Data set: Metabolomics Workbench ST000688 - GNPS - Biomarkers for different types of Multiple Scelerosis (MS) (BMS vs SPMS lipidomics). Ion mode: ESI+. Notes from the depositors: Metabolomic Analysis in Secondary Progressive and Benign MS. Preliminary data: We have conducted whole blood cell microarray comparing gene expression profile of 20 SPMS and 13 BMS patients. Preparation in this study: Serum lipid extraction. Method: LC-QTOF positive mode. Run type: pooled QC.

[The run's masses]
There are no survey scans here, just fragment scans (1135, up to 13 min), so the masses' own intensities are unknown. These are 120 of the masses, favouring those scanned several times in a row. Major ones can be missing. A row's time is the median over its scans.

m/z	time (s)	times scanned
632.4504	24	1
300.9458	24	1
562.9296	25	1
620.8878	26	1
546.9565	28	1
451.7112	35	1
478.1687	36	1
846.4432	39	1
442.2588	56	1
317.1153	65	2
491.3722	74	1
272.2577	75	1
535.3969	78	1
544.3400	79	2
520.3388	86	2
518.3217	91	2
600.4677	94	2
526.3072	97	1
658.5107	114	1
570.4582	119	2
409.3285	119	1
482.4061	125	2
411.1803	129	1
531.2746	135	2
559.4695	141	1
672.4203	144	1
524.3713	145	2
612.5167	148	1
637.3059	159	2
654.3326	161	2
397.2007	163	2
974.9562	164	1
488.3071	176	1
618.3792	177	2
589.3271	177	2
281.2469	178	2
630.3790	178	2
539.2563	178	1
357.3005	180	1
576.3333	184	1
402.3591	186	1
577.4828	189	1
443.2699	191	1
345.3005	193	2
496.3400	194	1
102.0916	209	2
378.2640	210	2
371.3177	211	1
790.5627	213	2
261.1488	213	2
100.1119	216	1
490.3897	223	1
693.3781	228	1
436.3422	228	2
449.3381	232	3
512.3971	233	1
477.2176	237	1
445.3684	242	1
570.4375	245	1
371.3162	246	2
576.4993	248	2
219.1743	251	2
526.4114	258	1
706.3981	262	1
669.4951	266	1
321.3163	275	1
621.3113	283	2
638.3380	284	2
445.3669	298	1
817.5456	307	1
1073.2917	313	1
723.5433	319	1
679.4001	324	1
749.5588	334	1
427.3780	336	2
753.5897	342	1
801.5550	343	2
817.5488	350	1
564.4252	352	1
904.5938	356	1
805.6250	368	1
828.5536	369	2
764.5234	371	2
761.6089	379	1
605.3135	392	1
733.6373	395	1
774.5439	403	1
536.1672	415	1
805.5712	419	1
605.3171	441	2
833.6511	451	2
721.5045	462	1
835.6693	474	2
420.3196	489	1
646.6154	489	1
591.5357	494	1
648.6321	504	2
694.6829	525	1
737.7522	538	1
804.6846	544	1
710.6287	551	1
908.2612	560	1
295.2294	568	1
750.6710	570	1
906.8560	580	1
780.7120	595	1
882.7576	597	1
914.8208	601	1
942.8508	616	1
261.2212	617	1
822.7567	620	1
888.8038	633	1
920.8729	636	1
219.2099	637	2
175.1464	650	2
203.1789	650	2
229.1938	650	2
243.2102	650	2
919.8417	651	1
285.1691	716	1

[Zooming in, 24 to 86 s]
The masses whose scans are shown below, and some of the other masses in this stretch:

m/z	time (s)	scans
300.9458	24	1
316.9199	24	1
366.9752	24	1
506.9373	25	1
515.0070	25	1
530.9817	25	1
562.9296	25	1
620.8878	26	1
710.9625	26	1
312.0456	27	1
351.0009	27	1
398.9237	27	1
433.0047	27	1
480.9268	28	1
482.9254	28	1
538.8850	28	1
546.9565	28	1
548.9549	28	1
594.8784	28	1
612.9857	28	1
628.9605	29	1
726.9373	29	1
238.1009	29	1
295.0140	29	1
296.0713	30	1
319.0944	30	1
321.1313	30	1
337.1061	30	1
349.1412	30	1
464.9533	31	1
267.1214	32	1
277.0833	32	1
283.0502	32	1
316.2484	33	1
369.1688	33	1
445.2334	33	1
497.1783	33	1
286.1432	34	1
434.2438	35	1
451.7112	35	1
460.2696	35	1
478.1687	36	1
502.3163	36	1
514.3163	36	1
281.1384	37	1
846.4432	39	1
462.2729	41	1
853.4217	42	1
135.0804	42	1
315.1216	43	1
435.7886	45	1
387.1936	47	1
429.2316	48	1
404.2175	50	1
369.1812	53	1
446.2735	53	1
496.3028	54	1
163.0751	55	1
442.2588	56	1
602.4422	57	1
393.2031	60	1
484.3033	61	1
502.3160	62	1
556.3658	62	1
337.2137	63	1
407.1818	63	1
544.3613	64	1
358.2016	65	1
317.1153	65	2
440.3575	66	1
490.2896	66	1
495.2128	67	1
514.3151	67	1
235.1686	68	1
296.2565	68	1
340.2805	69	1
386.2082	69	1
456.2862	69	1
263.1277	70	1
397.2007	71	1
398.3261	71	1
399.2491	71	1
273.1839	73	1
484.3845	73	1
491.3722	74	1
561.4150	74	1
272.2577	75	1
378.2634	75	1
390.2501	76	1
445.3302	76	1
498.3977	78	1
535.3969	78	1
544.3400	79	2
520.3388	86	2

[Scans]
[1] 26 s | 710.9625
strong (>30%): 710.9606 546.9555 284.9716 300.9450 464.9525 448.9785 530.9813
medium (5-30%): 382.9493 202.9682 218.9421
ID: Probably not a sample metabolite as such: salt cluster ion, C14H24O18PNa7K+. (p = 0.92)

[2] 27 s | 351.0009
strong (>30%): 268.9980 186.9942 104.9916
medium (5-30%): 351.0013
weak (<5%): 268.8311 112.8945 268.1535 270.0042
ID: Probably not a sample metabolite as such: salt cluster ion, C8H12O8Na5+. (p = 0.88)

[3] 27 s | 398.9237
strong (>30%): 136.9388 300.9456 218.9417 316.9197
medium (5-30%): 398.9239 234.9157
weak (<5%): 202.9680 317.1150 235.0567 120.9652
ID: Likely inorganic or metal-containing ion. (p = 0.80)

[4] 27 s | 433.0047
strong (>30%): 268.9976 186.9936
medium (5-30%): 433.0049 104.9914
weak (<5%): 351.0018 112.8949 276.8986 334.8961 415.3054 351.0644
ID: Probably not a sample metabolite as such: salt cluster ion, C10H15O10Na6+. (p = 0.83)

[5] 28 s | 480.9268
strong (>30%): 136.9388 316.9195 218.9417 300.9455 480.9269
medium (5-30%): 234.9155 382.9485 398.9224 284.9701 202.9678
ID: Likely inorganic or metal-containing ion. (p = 0.80)

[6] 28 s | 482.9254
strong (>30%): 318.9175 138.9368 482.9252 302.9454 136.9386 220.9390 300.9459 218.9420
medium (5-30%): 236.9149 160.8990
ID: Likely inorganic or metal-containing ion. (p = 0.80)

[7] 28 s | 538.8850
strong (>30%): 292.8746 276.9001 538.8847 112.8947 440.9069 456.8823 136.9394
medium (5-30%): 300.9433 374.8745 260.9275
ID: Likely inorganic or metal-containing ion. (p = 0.80)

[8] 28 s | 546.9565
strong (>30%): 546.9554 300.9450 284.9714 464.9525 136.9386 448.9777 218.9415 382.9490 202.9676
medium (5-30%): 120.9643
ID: Likely inorganic or metal-containing ion. (p = 0.80)

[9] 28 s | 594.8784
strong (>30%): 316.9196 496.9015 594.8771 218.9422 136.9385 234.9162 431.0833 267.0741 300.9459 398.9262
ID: Likely inorganic or metal-containing ion. (p = 0.80)

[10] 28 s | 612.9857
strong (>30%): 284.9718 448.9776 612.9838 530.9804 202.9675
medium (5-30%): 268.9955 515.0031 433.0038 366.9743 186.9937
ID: Likely inorganic or metal-containing ion. (p = 0.80)

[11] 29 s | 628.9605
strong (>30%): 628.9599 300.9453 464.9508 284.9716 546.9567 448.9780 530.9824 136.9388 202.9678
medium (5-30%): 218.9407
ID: Likely inorganic or metal-containing ion. (p = 0.80)

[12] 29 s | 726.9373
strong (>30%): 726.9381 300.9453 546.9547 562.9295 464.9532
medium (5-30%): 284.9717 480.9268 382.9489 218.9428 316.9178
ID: Probably not a sample metabolite as such: salt cluster ion, C14H24O18PNa6K2+. (p = 0.91)

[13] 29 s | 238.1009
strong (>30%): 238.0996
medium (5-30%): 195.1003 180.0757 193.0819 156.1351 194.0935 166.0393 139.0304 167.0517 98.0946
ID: The ion is C13H17ClNO+. A better scan would help confirm this. Much of the strong signal is not assigned to this ion.

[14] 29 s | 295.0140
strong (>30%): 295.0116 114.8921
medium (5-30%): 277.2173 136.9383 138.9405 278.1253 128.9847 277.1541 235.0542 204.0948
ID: Likely inorganic or metal-containing ion. A better scan would help confirm this. (p = 0.78)

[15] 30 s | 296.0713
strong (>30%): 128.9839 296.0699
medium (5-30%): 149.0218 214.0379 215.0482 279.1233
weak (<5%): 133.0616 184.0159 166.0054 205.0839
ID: Likely metal adduct ion. (p = 0.55)

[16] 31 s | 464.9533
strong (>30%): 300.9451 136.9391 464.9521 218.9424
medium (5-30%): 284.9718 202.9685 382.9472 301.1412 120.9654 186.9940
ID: Likely inorganic or metal-containing ion. (p = 0.80)

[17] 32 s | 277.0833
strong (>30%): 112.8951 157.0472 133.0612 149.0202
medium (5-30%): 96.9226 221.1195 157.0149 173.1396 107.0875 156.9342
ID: No formula scored well. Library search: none.

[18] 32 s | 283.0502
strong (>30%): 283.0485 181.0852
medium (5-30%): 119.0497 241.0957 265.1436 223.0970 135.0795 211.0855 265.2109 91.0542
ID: Low-mass fragments fit 91.0542 C7H7+. Possible markers: 91.0542 (benzyl or tropylium). No formula scored well. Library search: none.

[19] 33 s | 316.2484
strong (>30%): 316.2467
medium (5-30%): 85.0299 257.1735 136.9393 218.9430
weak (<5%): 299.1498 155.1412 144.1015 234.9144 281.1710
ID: The ion is C17H34NO4+. A better scan would help confirm this.

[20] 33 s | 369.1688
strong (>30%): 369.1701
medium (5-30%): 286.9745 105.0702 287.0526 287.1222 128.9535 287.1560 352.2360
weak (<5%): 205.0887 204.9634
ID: Low-mass fragments fit 105.0702 C8H9+. No formula scored well. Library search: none.

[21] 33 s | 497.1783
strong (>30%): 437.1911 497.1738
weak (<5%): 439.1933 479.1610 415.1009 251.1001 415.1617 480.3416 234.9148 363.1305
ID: Formula candidates: C22H29N2O11+ 0.14. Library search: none.

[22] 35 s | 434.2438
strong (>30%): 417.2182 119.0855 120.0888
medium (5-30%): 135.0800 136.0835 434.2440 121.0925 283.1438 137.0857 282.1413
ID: Formula candidates: C26H32N3O3+ 0.83. The first would be C26H31N3O3 as [M+H]+. Under C26H32N3O3+: peaks explained: 417.2182 C26H29N2O3+, 283.1438 C17H19N2O2+, 135.0800 C9H11O+, 119.0855 C9H11+. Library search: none.

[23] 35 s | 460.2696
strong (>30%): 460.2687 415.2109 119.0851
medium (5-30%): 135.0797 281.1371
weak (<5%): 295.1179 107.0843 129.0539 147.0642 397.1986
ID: Tentative composition C26H38NO6+. (p = 0.59).
Peaks:
- 460.2687 precursor
- 415.2109 C24H31O6+
- 281.1371 C15H21O5+
- 135.0797 C9H11O+
- 119.0851 C9H11+

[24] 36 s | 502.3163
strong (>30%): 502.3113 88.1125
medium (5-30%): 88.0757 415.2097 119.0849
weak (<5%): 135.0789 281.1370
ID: Formula candidates: C29H44NO6+ 0.56; C22H49NO9P+ 0.21. Under C29H44NO6+: fragment formulas: 415.2097 C24H31O6+, 119.0849 C9H11+. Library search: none.

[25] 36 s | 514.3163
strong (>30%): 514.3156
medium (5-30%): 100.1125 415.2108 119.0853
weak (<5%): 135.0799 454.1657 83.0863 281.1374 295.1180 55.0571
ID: Low-mass fragments fit 119.0853 C9H11+, 100.1125 C6H14N+, 83.0863 C6H11+. Formula candidates: C30H44NO6+ 0.38. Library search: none.

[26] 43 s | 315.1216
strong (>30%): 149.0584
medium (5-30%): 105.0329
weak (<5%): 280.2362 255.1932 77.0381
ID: [M+H]+ of C18H18O5, probably Diethylene glycol dibenzoate, O=C(OCCOCCOC(=O)c1ccccc1)c1ccccc1. (p = 0.89). Class: Benzene and substituted derivatives.
Peaks:
- 149.0584 C9H9O2+ (piece *CCOC(=O)c1ccccc1)
- 105.0329 C7H5O+ benzoyl
Possible structures for C18H18O5 [M+H]+ (probability):
- 89% Diethylene glycol dibenzoate, O=C(OCCOCCOC(=O)c1ccccc1)c1ccccc1
- 11% something else

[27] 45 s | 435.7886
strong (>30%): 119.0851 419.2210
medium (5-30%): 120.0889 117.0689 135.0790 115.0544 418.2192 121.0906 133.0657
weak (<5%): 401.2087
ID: Low-mass fragments fit 119.0851 C9H11+, 115.0544 C9H7+. No formula scored well. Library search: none.

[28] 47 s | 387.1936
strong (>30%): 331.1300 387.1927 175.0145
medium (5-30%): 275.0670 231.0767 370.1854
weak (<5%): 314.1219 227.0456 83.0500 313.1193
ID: Tentative composition C21H27N2O5+. A better scan would help confirm this. (p = 0.69).
Peaks:
- 387.1927 precursor
- 331.1300 C17H19N2O5+
- 275.0670 C13H11N2O5+
- 231.0767 C12H11N2O3+

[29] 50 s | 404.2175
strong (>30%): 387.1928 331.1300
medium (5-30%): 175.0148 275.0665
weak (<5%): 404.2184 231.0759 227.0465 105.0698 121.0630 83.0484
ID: Formula candidates: C21H30N3O5+ 0.68. Under C21H30N3O5+: assigned ions: 387.1928 C21H27N2O5+, 331.1300 C17H19N2O5+, 275.0665 C13H11N2O5+. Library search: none.

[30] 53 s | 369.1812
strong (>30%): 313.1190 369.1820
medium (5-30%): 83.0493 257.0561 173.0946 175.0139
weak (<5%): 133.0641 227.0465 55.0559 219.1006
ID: Tentative composition C21H25N2O4+. (p = 0.73).
Peaks:
- 369.1820 precursor
- 313.1190 C17H17N2O4+
- 257.0561 C13H9N2O4+
- 173.0946 C12H13O+
- 83.0493 C5H7O+

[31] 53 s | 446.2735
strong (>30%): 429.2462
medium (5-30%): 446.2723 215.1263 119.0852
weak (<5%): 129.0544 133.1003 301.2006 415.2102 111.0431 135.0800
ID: [M+NH4]+ of C22H36O8; best candidate, uncertain: CC1(C)COC(=O)CCCCC(=O)OCC(C)(C)COC(=O)CCCCC(=O)OC1. A better scan would help confirm this. (p = 0.52).
Peaks:
- 446.2723 precursor
- 429.2462 C22H37O8+
- 215.1263 C11H19O4+
- 119.0852 C9H11+
Possible structures for C22H36O8 [M+NH4]+ (probability):
- 52% CC1(C)COC(=O)CCCCC(=O)OCC(C)(C)COC(=O)CCCCC(=O)OC1
- 48% something else

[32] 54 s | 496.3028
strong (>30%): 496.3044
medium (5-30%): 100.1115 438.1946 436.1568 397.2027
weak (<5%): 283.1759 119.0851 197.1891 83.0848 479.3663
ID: Low-mass fragments fit 119.0851 C9H11+, 100.1115 C6H14N+, 83.0848 C6H11+. No formula scored well. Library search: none.

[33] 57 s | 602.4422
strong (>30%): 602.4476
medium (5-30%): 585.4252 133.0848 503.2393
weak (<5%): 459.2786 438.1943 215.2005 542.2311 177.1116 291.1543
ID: Tentative composition C29H64NO11+.

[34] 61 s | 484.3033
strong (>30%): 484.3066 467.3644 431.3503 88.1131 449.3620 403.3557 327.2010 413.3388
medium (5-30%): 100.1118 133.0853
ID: Low-mass fragments fit 100.1118 C6H14N+, 88.1131 C5H14N+. No formula scored well. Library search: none.

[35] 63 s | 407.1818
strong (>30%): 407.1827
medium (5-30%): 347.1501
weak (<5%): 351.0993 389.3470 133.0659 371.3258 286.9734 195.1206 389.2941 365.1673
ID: Tentative composition C23H28NaO5+. This ion alone may not settle the call.

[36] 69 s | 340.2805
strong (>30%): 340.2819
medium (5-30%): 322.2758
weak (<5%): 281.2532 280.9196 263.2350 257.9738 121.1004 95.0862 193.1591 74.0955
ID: Low-mass fragments fit 95.0862 C7H11+, 74.0955 C4H12N+. No formula scored well. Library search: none.

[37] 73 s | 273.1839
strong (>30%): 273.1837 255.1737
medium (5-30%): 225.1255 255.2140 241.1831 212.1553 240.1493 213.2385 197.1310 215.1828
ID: [M+H]+ of C18H24O2; a weak lead is Galaxolidone, CC1COC(=O)c2cc3c(cc21)C(C)(C)C(C)C3(C)C or something close to it. (p = 0.56).
Peaks:
- 273.1837 precursor
- 255.1737 C18H23O+
- 225.1255 C16H17O+
- 197.1310 C15H17+
Possible structures for C18H24O2 [M+H]+ (probability):
- 47% Galaxolidone, CC1COC(=O)c2cc3c(cc21)C(C)(C)C(C)C3(C)C
- 53% something else

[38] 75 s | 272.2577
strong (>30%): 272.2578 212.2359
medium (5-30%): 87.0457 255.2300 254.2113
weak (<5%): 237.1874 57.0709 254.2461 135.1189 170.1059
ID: Tentative composition C16H34NO2+. This spectrum alone may not be enough to confirm it. (p = 0.55).
Peaks:
- 272.2578 precursor
- 255.2300 C16H31O2+
- 212.2359 C14H30N+
- 57.0709 C4H9+

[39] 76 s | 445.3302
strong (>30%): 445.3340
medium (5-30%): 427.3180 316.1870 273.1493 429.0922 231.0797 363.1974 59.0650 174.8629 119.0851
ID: Losses from the precursor: H2O to 427.3180. Low-mass fragments fit 119.0851 C9H11+. Formula candidates: C23H45N2O6+ 0.09. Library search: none.

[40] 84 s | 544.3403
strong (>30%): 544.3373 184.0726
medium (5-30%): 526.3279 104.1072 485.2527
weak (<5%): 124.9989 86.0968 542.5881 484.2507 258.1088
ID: Level 3: LPC 20:4 | C28H50NO7P | [M+H]+.
Peaks:
- 544.3373 precursor
- 526.3279 C28H49NO6P+
- 184.0726 C5H15NO4P+
- 124.9989 C2H6O4P+
- 104.1072 C5H14NO+
- 86.0968 C5H12N+

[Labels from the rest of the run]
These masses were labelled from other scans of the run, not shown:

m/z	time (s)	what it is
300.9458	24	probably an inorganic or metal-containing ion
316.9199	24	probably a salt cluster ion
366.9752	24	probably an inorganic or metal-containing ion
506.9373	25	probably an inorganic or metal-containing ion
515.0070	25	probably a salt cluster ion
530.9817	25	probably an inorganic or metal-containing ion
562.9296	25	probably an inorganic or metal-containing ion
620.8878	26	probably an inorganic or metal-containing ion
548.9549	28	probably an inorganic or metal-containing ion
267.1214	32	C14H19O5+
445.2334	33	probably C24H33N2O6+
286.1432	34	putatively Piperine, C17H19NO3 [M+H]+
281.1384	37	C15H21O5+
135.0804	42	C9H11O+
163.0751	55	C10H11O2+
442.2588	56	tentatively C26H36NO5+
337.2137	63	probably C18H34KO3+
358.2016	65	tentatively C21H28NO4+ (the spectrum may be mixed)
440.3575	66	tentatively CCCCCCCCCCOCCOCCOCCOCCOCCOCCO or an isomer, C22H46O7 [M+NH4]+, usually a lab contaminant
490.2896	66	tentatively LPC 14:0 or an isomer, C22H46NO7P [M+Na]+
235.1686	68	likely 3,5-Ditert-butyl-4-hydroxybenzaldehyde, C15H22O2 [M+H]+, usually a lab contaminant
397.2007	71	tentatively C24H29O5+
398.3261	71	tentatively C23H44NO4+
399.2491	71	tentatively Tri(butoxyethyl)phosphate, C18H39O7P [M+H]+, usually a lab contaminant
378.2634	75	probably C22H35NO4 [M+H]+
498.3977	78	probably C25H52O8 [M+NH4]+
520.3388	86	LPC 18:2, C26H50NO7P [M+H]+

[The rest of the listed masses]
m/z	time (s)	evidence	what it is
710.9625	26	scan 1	probably a salt cluster ion
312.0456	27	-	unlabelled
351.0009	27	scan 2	probably a salt cluster ion
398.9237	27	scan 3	probably an inorganic or metal-containing ion
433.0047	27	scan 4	probably a salt cluster ion
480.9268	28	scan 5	probably an inorganic or metal-containing ion
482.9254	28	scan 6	probably an inorganic or metal-containing ion
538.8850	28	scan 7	probably an inorganic or metal-containing ion
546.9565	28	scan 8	probably an inorganic or metal-containing ion
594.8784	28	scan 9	probably an inorganic or metal-containing ion
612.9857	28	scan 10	probably an inorganic or metal-containing ion
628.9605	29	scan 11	probably an inorganic or metal-containing ion
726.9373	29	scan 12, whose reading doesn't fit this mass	unlabelled
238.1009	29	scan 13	probably C13H17ClNO+ (the spectrum may be mixed)
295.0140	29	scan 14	probably an inorganic or metal-containing ion
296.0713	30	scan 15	probably a metal adduct ion
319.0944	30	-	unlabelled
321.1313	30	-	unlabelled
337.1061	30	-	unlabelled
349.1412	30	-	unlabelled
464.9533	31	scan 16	probably an inorganic or metal-containing ion
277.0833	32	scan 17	unlabelled
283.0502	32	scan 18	unlabelled
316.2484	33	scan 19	probably C17H34NO4+
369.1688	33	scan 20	unlabelled
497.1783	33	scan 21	unlabelled
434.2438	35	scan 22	unlabelled
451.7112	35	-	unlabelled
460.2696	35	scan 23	tentatively C26H38NO6+
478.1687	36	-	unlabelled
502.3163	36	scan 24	unlabelled
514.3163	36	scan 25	unlabelled
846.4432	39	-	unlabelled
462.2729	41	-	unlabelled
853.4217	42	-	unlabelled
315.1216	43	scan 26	likely Diethylene glycol dibenzoate, C18H18O5 [M+H]+, usually a lab contaminant
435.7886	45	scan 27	unlabelled
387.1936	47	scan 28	tentatively C21H27N2O5+
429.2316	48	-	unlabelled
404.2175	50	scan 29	unlabelled
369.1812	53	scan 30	tentatively C21H25N2O4+
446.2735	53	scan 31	tentatively CC1(C)COC(=O)CCCCC(=O)OCC(C)(C)COC(=O)CCCCC(=O)OC1, C22H36O8 [M+NH4]+, usually a lab contaminant
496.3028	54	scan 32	unlabelled
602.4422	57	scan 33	tentatively C29H64NO11+
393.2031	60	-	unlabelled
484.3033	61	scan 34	unlabelled
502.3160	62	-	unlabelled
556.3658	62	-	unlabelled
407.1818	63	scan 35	tentatively C23H28NaO5+
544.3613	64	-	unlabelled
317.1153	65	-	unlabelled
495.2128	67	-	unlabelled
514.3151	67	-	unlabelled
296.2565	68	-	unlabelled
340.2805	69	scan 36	unlabelled
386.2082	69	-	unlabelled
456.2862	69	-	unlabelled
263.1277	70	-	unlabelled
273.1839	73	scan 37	tentatively Galaxolidone or an isomer, C18H24O2 [M+H]+, usually a lab contaminant
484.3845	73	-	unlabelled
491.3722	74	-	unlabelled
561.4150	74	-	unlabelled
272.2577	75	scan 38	tentatively C16H34NO2+
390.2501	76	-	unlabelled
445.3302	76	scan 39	unlabelled
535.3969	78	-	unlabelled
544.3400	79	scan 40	LPC 20:4, C28H50NO7P [M+H]+